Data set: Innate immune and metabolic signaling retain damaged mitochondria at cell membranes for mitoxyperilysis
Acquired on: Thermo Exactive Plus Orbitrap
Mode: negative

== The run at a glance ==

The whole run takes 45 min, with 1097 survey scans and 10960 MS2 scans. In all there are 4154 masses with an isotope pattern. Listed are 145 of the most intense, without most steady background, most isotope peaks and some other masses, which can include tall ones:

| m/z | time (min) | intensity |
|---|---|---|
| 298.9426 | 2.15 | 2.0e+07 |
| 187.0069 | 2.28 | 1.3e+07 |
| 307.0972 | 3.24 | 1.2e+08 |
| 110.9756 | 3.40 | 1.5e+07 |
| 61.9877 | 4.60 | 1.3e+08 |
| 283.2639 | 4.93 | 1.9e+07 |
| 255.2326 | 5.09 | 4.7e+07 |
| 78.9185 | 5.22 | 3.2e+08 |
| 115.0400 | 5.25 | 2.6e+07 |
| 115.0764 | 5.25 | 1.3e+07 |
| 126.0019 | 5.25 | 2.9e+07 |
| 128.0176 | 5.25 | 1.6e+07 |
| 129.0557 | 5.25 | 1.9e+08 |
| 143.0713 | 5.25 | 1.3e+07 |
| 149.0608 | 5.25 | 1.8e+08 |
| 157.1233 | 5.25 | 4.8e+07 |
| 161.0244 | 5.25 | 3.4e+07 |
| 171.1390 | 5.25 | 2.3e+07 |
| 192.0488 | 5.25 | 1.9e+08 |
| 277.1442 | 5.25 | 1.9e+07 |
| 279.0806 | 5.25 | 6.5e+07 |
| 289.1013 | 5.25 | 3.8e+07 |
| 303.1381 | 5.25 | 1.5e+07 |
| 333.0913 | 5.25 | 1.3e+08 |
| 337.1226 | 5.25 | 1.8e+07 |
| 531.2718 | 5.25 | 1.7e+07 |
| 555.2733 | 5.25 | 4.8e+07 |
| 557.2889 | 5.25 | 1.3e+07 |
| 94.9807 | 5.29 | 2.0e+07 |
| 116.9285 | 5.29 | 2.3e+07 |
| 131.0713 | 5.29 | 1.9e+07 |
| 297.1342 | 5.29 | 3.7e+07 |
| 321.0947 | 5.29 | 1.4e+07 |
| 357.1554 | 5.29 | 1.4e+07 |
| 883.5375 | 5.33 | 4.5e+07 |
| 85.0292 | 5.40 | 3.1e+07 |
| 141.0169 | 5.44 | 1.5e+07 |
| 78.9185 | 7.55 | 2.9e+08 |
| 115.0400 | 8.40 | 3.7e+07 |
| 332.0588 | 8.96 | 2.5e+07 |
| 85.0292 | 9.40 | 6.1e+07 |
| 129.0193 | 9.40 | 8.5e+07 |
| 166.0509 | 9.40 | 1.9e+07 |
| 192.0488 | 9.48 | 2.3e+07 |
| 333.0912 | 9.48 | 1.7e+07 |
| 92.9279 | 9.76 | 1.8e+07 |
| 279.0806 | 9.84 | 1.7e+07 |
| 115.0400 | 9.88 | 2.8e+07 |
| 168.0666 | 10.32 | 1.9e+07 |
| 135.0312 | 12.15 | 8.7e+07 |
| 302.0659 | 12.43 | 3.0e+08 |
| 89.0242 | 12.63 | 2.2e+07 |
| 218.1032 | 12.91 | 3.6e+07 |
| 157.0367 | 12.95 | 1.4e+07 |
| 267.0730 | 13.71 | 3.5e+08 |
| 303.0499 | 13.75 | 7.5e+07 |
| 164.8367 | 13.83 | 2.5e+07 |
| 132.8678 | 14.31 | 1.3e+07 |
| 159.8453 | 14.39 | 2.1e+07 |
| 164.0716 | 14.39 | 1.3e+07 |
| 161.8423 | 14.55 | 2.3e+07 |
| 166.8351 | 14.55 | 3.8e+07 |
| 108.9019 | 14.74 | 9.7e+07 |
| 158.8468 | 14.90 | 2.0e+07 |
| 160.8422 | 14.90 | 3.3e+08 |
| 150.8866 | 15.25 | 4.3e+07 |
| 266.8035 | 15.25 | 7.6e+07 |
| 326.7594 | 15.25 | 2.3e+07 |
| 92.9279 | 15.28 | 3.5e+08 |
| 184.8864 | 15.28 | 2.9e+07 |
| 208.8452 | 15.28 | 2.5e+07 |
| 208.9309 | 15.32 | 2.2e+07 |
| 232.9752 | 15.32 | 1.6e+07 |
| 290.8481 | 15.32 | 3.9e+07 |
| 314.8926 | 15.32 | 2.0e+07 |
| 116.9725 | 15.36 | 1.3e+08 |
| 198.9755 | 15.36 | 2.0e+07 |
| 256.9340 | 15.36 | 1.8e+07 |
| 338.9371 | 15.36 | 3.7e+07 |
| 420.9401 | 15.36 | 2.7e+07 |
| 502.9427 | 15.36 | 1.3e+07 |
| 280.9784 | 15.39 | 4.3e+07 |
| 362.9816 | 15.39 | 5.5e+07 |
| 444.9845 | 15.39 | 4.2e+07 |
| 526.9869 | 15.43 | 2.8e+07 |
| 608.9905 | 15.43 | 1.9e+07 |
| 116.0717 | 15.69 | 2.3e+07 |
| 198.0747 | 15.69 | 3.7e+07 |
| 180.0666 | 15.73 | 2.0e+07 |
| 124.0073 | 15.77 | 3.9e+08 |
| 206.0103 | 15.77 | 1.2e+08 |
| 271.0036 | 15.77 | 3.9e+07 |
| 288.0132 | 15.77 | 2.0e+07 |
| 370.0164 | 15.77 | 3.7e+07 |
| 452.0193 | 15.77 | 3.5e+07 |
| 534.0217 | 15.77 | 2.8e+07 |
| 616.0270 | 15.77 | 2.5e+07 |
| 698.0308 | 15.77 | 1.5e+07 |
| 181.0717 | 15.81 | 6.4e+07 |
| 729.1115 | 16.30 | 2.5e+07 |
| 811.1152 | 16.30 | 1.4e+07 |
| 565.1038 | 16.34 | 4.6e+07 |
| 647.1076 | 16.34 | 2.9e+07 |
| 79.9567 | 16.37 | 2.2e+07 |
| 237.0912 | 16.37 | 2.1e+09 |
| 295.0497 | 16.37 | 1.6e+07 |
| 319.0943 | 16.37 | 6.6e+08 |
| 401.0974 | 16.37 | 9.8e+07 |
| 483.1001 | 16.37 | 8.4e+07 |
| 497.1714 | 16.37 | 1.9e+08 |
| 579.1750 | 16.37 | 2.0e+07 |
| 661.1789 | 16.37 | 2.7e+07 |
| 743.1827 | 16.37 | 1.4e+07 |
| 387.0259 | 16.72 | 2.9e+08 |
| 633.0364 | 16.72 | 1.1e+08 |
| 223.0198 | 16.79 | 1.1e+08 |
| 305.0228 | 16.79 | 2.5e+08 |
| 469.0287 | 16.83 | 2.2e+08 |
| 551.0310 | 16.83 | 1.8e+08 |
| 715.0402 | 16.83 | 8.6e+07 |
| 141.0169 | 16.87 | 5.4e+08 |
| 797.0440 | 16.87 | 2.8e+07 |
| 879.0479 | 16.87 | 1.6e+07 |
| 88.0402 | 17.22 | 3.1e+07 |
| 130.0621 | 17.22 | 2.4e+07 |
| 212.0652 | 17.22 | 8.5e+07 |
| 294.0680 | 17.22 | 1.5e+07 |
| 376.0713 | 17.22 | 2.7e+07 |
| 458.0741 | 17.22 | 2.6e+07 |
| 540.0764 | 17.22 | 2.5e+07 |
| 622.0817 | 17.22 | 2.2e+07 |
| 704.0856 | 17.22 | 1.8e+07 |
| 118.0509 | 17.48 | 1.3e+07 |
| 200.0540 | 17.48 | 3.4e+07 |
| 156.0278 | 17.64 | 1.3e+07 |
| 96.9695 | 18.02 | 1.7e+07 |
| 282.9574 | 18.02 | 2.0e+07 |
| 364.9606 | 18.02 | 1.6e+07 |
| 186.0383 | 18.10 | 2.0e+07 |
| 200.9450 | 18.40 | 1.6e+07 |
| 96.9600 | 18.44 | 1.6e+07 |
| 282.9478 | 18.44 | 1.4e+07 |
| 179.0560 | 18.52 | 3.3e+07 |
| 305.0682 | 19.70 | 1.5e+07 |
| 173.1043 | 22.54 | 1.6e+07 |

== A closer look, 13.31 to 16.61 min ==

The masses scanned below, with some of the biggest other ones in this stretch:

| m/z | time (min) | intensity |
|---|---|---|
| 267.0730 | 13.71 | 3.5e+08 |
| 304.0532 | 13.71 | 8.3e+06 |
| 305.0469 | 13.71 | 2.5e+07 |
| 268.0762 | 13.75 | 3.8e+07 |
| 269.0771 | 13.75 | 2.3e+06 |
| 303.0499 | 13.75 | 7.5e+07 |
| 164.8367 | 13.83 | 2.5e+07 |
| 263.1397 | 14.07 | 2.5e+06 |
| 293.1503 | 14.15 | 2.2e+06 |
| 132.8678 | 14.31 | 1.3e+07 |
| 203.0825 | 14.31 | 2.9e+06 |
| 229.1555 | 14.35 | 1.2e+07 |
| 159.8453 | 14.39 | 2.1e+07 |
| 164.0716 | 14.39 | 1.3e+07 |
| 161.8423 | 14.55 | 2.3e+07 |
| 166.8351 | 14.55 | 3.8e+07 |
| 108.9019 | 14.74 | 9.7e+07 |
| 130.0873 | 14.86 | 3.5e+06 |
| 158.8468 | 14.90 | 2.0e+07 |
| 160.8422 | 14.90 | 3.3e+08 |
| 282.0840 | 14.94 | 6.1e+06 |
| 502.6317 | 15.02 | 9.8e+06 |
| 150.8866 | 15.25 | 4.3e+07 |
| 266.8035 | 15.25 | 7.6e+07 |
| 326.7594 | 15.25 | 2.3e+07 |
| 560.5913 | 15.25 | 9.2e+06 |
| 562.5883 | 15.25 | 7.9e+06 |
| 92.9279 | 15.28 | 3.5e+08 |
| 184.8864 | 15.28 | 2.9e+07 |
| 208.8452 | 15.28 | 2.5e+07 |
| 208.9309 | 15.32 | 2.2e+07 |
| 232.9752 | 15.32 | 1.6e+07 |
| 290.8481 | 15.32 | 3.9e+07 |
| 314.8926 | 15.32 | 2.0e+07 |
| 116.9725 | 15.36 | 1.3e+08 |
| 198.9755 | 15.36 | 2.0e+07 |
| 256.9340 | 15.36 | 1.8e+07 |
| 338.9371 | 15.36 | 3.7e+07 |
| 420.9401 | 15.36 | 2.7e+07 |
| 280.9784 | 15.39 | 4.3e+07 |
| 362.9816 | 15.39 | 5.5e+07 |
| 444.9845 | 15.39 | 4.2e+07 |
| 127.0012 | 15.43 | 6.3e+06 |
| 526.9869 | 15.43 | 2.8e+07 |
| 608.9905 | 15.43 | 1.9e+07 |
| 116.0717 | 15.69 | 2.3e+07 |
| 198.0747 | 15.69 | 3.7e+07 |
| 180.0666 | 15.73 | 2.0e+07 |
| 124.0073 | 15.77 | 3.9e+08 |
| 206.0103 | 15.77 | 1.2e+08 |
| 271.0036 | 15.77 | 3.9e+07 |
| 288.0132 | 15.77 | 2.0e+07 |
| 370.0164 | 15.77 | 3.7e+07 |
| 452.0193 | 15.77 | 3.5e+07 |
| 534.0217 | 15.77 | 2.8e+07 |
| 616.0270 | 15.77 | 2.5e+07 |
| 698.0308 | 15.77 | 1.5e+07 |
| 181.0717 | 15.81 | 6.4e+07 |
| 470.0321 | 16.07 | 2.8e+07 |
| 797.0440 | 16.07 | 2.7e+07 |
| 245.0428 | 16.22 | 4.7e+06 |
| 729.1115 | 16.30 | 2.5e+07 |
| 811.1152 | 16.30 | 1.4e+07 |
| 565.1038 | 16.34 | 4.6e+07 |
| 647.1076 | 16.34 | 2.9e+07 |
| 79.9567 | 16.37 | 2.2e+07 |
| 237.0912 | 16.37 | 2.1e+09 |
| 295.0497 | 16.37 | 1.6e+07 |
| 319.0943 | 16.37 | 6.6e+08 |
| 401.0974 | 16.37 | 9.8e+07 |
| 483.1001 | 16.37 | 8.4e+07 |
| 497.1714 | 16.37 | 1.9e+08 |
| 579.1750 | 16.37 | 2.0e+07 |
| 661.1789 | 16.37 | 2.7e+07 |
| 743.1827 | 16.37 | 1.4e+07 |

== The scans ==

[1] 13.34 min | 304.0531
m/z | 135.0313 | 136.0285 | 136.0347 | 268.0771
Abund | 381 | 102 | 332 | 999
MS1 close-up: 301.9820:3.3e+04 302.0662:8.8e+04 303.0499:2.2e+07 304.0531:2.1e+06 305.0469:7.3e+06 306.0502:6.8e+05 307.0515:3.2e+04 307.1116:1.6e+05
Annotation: Neutral losses: HCl to 268.0771. Composition C10H12ClN4O5-; not identified further. What was isolated is the M+1 isotope of that ion.

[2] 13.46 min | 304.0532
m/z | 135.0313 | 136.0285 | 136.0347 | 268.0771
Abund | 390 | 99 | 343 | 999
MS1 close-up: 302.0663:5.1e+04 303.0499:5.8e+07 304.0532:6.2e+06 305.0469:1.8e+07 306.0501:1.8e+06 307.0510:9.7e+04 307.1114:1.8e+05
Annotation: Neutral losses: HCl to 268.0771. Composition C10H12ClN4O5-; not identified further. What was isolated is the M+1 isotope of that ion.

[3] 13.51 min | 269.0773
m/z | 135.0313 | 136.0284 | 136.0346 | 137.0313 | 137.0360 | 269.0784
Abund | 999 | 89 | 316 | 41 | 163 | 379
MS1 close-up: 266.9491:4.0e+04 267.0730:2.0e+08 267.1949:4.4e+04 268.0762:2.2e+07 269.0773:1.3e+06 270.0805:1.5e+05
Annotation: Neutral losses: C5H8O4 to 137.0360. Small ions: 135.0313 C5H3N4O-.

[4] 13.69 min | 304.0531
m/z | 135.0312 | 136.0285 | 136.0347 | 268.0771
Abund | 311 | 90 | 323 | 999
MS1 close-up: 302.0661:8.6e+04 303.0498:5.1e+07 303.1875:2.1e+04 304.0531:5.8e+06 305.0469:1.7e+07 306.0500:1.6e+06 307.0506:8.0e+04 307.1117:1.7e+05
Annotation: Neutral losses: HCl to 268.0771. Composition C10H12ClN4O5-; not identified further. What was isolated is the M+1 isotope of that ion.

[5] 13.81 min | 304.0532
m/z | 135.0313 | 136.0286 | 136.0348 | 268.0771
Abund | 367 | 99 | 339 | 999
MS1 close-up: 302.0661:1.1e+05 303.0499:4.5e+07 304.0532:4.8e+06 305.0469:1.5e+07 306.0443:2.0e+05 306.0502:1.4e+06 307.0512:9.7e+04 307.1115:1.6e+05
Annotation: Neutral losses: HCl to 268.0771. Composition C10H12ClN4O5-; not identified further. What was isolated is the M+1 isotope of that ion.

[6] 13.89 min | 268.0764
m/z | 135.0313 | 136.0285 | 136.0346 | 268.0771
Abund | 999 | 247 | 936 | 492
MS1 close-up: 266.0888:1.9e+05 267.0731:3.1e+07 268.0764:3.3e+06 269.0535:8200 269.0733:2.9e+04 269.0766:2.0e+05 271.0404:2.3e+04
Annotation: Neutral losses: C5H8O4 to 136.0346. [M-H]- of C10H12N4O5; best candidate, uncertain: Inosine, O=c1nc[nH]c2c1ncn2C1OC(CO)C(O)C1O. What was isolated is the M+1 isotope of that ion.

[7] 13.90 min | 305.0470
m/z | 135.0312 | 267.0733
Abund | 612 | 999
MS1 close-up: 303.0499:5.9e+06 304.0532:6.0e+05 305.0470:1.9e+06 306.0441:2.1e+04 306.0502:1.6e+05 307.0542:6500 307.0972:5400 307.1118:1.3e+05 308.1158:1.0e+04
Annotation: [M+Cl]- of C10H12N4O5, probably Inosine, O=c1nc[nH]c2c1ncn2C1OC(CO)C(O)C1O. What was isolated is the M+2 isotope of that ion.

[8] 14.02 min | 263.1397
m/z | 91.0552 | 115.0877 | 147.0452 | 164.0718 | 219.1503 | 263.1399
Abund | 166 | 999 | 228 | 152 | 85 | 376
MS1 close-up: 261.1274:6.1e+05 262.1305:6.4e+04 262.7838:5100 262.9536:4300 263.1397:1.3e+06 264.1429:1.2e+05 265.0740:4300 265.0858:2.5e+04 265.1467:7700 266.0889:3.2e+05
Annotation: [M-H]-, C14H20N2O3, C(Cc1ccccc1)(NC(=O)C(N)C(C)C)C(=O)O, Valylphenylalanine [level 2]. Compound class: Organic acids and derivatives / Carboxylic acids and derivatives.

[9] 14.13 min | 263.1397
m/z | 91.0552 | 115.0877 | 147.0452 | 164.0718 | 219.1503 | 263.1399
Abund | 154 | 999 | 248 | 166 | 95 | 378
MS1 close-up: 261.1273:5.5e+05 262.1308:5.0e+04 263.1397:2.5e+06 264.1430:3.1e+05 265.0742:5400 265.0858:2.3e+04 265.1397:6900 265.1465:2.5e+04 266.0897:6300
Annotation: Fragments: 164.0718 C9H10NO2-, 147.0452 C9H7O2-, 115.0877 C5H11N2O-, 91.0552 C7H7-. Putatively Valylphenylalanine (C14H20N2O3, [M-H]-): CC(C)C(N)C(=O)NC(Cc1ccccc1)C(=O)O. Class: Organic acids and derivatives > Carboxylic acids and derivatives.

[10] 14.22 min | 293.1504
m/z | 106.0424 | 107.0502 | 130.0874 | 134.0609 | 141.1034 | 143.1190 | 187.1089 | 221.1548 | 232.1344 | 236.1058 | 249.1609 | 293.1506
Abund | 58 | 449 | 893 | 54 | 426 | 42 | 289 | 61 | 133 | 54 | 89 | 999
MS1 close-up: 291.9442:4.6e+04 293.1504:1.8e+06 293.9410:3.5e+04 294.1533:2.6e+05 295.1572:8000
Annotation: Neutral losses: CO2 to 249.1609. Tentatively H-Tyr-Leu-OH, CC(C)CC(NC(=O)C(N)Cc1ccc(O)cc1)C(=O)O or a related isomer (C15H22N2O4, [M-H]-). Likely class: Carboxylic acids and derivatives.

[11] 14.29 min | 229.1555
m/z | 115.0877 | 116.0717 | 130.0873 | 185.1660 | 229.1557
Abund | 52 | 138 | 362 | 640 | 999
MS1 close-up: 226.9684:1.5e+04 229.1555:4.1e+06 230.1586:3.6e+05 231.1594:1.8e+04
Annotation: C11H21N2O3-; most likely C11H22N2O3 as [M-H]-. No structure assigned. Likely class: Carboxylic acids and derivatives.
Candidates for C11H22N2O3 [M-H]-, with the chance of each: 0.24 Valylleucine, CC(C)CC(NC(=O)C(N)C(C)C)C(=O)O | 0.15 ValylIsoleucine, CCC(C)C(NC(=O)C(N)C(C)C)C(=O)O | 0.03 Leucylvaline, CC(C)CC(N)C(=O)NC(C(=O)O)C(C)C | 0.58 something else

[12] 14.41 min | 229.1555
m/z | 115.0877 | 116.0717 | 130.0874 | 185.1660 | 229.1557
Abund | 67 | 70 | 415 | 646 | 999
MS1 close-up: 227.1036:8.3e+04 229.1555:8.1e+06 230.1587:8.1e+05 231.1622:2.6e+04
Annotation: Peaks explained: 185.1660 C10H21N2O-, 130.0874 C6H12NO2-, 116.0717 C5H10NO2-, 115.0877 C5H11N2O-. C11H21N2O3-; most likely C11H22N2O3 as [M-H]-. No structure assigned. Likely class: Carboxylic acids and derivatives.
Candidates for C11H22N2O3 [M-H]-, with the chance of each: 0.24 Valylleucine, CC(C)CC(NC(=O)C(N)C(C)C)C(=O)O | 0.15 ValylIsoleucine, CCC(C)C(NC(=O)C(N)C(C)C)C(=O)O | 0.03 Leucylvaline, CC(C)CC(N)C(=O)NC(C(=O)O)C(C)C | 0.58 something else

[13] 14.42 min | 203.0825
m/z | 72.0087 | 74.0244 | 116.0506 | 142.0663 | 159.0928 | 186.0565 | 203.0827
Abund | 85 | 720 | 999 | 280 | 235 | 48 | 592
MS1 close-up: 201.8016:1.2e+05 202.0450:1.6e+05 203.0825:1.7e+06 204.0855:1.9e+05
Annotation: Diagnostic: 74.0244 glycinate. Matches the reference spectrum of Tryptophan. Formula C11H12N2O2, ion [M-H]-, structure NC(Cc1c[nH]c2ccccc12)C(=O)O. Belongs to Organoheterocyclic compounds / Indoles and derivatives.

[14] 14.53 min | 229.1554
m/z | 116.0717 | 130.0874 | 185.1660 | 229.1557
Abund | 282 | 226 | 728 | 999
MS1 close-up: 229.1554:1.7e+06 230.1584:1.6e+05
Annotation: C11H21N2O3-; most likely C11H22N2O3 as [M-H]-. No structure assigned. Likely class: Carboxylic acids and derivatives.
Candidates for C11H22N2O3 [M-H]-, with the chance of each: 0.24 Valylleucine, CC(C)CC(NC(=O)C(N)C(C)C)C(=O)O | 0.15 ValylIsoleucine, CCC(C)C(NC(=O)C(N)C(C)C)C(=O)O | 0.03 Leucylvaline, CC(C)CC(N)C(=O)NC(C(=O)O)C(C)C | 0.58 something else

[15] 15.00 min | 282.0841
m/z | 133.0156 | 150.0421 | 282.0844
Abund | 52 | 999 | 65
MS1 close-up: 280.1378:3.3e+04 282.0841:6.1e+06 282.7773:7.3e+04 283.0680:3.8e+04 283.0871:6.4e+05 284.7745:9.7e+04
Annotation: Neutral losses: C5H8O4 to 150.0421. Likely Guanosine, Nc1nc2c(ncn2C2OC(CO)C(O)C2O)c(=O)[nH]1 or a close isomer (C10H13N5O5, [M-H]-).
Candidates for C10H13N5O5 [M-H]-, with the chance of each: 0.32 Guanosine, Nc1nc2c(ncn2C2OC(CO)C(O)C2O)c(=O)[nH]1 | 0.05 Nc1nc2c(ncn2C2(O)COC(CO)C2O)c(=O)[nH]1 | 0.63 something else

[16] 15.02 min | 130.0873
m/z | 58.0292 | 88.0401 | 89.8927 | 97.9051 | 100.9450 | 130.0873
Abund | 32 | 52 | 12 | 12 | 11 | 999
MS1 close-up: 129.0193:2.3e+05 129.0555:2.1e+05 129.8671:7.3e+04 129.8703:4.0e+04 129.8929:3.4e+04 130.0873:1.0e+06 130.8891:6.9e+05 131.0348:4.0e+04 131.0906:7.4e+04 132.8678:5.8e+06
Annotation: Composition C6H12NO2-; not identified further.

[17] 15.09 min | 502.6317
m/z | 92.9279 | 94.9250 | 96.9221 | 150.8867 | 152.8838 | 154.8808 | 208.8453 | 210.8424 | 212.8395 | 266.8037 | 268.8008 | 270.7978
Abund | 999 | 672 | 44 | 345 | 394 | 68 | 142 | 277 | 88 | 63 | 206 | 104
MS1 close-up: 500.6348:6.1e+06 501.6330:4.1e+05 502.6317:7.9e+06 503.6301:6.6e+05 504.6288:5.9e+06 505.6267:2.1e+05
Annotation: Likely inorganic or metal-containing ion.

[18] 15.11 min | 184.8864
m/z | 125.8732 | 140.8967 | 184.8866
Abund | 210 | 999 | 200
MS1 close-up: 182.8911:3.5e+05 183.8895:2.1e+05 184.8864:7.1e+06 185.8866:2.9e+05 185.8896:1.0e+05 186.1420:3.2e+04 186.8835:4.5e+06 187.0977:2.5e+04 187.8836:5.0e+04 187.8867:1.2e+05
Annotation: Likely inorganic or metal-containing ion.

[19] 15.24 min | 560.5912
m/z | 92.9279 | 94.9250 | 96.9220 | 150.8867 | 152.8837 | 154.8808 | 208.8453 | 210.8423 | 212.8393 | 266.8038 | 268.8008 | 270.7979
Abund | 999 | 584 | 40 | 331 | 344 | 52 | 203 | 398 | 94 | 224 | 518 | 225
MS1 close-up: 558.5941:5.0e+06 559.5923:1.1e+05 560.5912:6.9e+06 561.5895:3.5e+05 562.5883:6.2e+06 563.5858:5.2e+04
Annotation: Likely inorganic or metal-containing ion.

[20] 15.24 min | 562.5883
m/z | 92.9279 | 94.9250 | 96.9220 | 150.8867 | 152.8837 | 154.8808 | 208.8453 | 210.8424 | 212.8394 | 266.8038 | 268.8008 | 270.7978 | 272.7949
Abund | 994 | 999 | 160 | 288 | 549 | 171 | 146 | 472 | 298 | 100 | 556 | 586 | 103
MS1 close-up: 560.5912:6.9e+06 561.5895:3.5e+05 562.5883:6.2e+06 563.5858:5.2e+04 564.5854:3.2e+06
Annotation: Likely inorganic or metal-containing ion.

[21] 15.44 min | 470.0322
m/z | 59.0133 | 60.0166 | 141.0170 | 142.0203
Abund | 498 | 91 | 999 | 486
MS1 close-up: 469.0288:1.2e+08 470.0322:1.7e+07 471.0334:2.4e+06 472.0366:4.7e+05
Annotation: Reads as magnesium adduct ion (MgC18H15O12Na-).

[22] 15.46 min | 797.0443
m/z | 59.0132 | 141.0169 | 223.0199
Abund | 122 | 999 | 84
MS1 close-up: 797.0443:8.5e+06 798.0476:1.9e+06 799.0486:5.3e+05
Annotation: Reads as salt cluster ion (C20H30O20Na9-).

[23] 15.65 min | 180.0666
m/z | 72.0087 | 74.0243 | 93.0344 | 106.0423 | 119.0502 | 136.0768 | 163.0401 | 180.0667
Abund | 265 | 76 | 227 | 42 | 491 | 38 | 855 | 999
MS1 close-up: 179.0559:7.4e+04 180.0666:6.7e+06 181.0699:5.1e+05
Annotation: Level 2: Tyrosine | C9H11NO3 | [M-H]- | c1(CC(N)C(=O)O)ccc(O)cc1. (Organic acids and derivatives > Carboxylic acids and derivatives)

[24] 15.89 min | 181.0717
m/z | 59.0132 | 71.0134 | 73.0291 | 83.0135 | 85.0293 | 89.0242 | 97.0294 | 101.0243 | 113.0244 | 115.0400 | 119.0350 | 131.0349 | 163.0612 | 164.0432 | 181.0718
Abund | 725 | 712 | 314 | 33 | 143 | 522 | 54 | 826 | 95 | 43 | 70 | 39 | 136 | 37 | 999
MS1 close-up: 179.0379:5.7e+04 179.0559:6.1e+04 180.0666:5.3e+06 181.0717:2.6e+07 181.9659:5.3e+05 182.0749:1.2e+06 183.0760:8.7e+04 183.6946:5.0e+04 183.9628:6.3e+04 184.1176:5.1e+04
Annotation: Tentative: Mannitol (C6H14O6, [M-H]-), OCC(O)C(O)C(O)C(O)CO, or a close isomer. Compound class: Organic oxygen compounds > Organooxygen compounds.

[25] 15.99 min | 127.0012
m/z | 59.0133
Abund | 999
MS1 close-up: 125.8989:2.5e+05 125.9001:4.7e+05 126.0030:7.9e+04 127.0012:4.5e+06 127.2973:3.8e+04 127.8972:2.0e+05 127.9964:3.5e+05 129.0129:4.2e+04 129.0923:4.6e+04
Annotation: Reads as salt cluster ion (C3H4O4Na-).

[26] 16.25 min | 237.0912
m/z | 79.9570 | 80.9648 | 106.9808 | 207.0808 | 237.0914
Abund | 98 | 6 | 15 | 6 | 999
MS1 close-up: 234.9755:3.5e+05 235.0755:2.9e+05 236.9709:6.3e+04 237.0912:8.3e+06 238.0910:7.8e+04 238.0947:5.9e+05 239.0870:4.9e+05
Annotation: [M-H]- of C8H18N2O4S: 4-(2-Hydroxyethyl)-1-piperazineethanesulfonic acid, O=S(=O)(O)CCN1CCN(CCO)CC1. Likely class: Diazinanes.
Candidates for C8H18N2O4S [M-H]-, with the chance of each: 0.93 4-(2-Hydroxyethyl)-1-piperazineethanesulfonic acid, O=S(=O)(O)CCN1CCN(CCO)CC1 | 0.07 something else

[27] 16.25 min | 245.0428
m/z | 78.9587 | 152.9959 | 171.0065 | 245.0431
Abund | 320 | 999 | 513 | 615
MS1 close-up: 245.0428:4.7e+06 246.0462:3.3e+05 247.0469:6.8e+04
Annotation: Fragment formulas: 171.0065 C3H8O6P-, 152.9959 C3H6O5P-, 78.9587 O3P-. Composition C6H14O8P-; not identified further.

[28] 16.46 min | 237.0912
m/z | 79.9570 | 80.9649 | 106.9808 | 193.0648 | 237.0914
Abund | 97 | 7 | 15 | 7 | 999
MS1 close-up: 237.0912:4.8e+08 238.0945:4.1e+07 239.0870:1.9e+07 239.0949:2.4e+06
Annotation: Peaks explained: 193.0648 C6H13N2O3S-, 106.9808 C2H3O3S-, 80.9649 HO3S-. [M-H]- of C8H18N2O4S: 4-(2-Hydroxyethyl)-1-piperazineethanesulfonic acid, O=S(=O)(O)CCN1CCN(CCO)CC1. Likely class: Diazinanes.
Candidates for C8H18N2O4S [M-H]-, with the chance of each: 0.93 4-(2-Hydroxyethyl)-1-piperazineethanesulfonic acid, O=S(=O)(O)CCN1CCN(CCO)CC1 | 0.07 something else

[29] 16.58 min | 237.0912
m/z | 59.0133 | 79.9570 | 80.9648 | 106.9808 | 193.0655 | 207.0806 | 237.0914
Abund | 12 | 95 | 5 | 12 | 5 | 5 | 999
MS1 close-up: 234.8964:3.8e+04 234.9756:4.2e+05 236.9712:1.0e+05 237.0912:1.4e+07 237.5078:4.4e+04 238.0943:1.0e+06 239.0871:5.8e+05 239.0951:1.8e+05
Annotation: Assigned product ions: 207.0806 C7H15N2O3S-, 193.0655 C6H13N2O3S-, 106.9808 C2H3O3S-, 80.9648 HO3S-. [M-H]- of 4-(2-Hydroxyethyl)-1-piperazineethanesulfonic acid (C8H18N2O4S); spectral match. S(=O)(=O)([O-])CCN1CC[NH+](CCO)CC1. (Organoheterocyclic compounds / Diazinanes)

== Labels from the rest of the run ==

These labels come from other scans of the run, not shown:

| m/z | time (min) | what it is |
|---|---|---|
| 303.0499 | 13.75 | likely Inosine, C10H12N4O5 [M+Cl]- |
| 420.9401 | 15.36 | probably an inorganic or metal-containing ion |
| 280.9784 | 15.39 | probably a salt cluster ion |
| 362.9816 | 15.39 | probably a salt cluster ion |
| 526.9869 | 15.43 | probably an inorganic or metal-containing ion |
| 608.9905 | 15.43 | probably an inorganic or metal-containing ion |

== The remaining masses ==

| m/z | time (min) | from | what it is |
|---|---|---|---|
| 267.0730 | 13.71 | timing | probably [M-H]- of the molecule that gives 303.0499 (likely Inosine) |
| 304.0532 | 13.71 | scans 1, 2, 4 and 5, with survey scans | probably an isotope peak of 303.0499 |
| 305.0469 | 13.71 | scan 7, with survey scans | probably an isotope peak of 303.0499 |
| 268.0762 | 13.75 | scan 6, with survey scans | probably an isotope peak of 267.0730 |
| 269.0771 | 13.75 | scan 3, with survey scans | probably an isotope peak of 267.0730 |
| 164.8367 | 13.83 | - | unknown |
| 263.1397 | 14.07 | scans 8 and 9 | putatively Valylphenylalanine, C14H20N2O3 [M-H]- |
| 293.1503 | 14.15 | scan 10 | tentatively H-Tyr-Leu-OH or an isomer, C15H22N2O4 [M-H]- |
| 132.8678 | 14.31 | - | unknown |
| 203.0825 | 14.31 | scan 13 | putatively Tryptophan, C11H12N2O2 [M-H]- |
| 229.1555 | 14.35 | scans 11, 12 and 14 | probably C11H22N2O3 [M-H]- |
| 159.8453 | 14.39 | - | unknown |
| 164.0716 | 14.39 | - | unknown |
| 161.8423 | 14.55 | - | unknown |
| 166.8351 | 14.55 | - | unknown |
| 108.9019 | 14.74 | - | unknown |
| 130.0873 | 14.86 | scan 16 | C6H12NO2- |
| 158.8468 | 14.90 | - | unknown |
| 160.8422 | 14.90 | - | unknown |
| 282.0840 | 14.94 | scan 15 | likely Guanosine or an isomer, C10H13N5O5 [M-H]- |
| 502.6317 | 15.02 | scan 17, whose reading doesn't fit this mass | unknown |
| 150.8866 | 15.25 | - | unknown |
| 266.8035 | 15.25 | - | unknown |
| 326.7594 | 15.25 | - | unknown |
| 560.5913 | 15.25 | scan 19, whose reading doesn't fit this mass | unknown |
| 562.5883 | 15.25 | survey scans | probably an isotope peak of 560.5913 |
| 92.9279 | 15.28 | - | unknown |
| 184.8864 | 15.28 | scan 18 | probably an inorganic or metal-containing ion |
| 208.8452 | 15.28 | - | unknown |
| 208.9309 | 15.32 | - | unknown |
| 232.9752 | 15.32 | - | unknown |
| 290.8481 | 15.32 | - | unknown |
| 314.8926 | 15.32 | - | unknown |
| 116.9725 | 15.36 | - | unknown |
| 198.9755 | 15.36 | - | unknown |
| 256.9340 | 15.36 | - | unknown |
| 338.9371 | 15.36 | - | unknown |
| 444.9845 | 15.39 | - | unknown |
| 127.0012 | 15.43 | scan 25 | probably a salt cluster ion |
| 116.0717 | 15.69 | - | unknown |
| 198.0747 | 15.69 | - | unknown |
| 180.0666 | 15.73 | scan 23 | putatively Tyrosine, C9H11NO3 [M-H]- |
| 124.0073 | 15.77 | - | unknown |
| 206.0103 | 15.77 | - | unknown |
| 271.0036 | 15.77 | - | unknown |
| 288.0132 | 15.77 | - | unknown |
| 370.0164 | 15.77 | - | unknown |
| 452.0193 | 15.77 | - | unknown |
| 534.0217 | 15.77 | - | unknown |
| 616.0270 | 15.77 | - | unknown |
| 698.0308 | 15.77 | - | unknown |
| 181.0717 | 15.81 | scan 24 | tentatively Mannitol or an isomer, C6H14O6 [M-H]- |
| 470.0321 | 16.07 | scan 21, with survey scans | probably an isotope peak of 469.0287 |
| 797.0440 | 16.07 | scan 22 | probably a salt cluster ion |
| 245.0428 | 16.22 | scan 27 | C6H14O8P- |
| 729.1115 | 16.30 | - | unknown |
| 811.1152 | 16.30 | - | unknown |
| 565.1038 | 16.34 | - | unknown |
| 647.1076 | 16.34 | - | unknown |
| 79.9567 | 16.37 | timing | probably an in-source fragment of the molecule that gives 237.0912 (C8H18N2O4S), usually a lab contaminant |
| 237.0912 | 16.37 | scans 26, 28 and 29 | 4-(2-Hydroxyethyl)-1-piperazineethanesulfonic acid, C8H18N2O4S [M-H]-, usually a lab contaminant |
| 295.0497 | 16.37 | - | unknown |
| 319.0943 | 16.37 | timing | probably [M-H+CH3COONa]- of the molecule that gives 237.0912 (C8H18N2O4S), usually a lab contaminant |
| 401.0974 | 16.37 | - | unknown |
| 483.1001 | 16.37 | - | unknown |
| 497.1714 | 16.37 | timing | probably [2M+Na-2H]- of the molecule that gives 237.0912 (C8H18N2O4S), usually a lab contaminant |
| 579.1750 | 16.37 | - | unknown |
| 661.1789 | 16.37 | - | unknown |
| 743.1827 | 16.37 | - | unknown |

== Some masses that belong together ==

- At 13.75 min, 2 masses probably come from one molecule, likely Inosine (C10H12N4O5): 303.0499 [M+Cl]- and 267.0730 [M-H]-.
- At 16.37 min, 4 masses probably come from one molecule, 4-(2-Hydroxyethyl)-1-piperazineethanesulfonic acid (C8H18N2O4S), usually a lab contaminant: 237.0912 [M-H]-, 319.0943 [M-H+CH3COONa]-, 497.1714 [2M+Na-2H]- and 79.9567 fragment.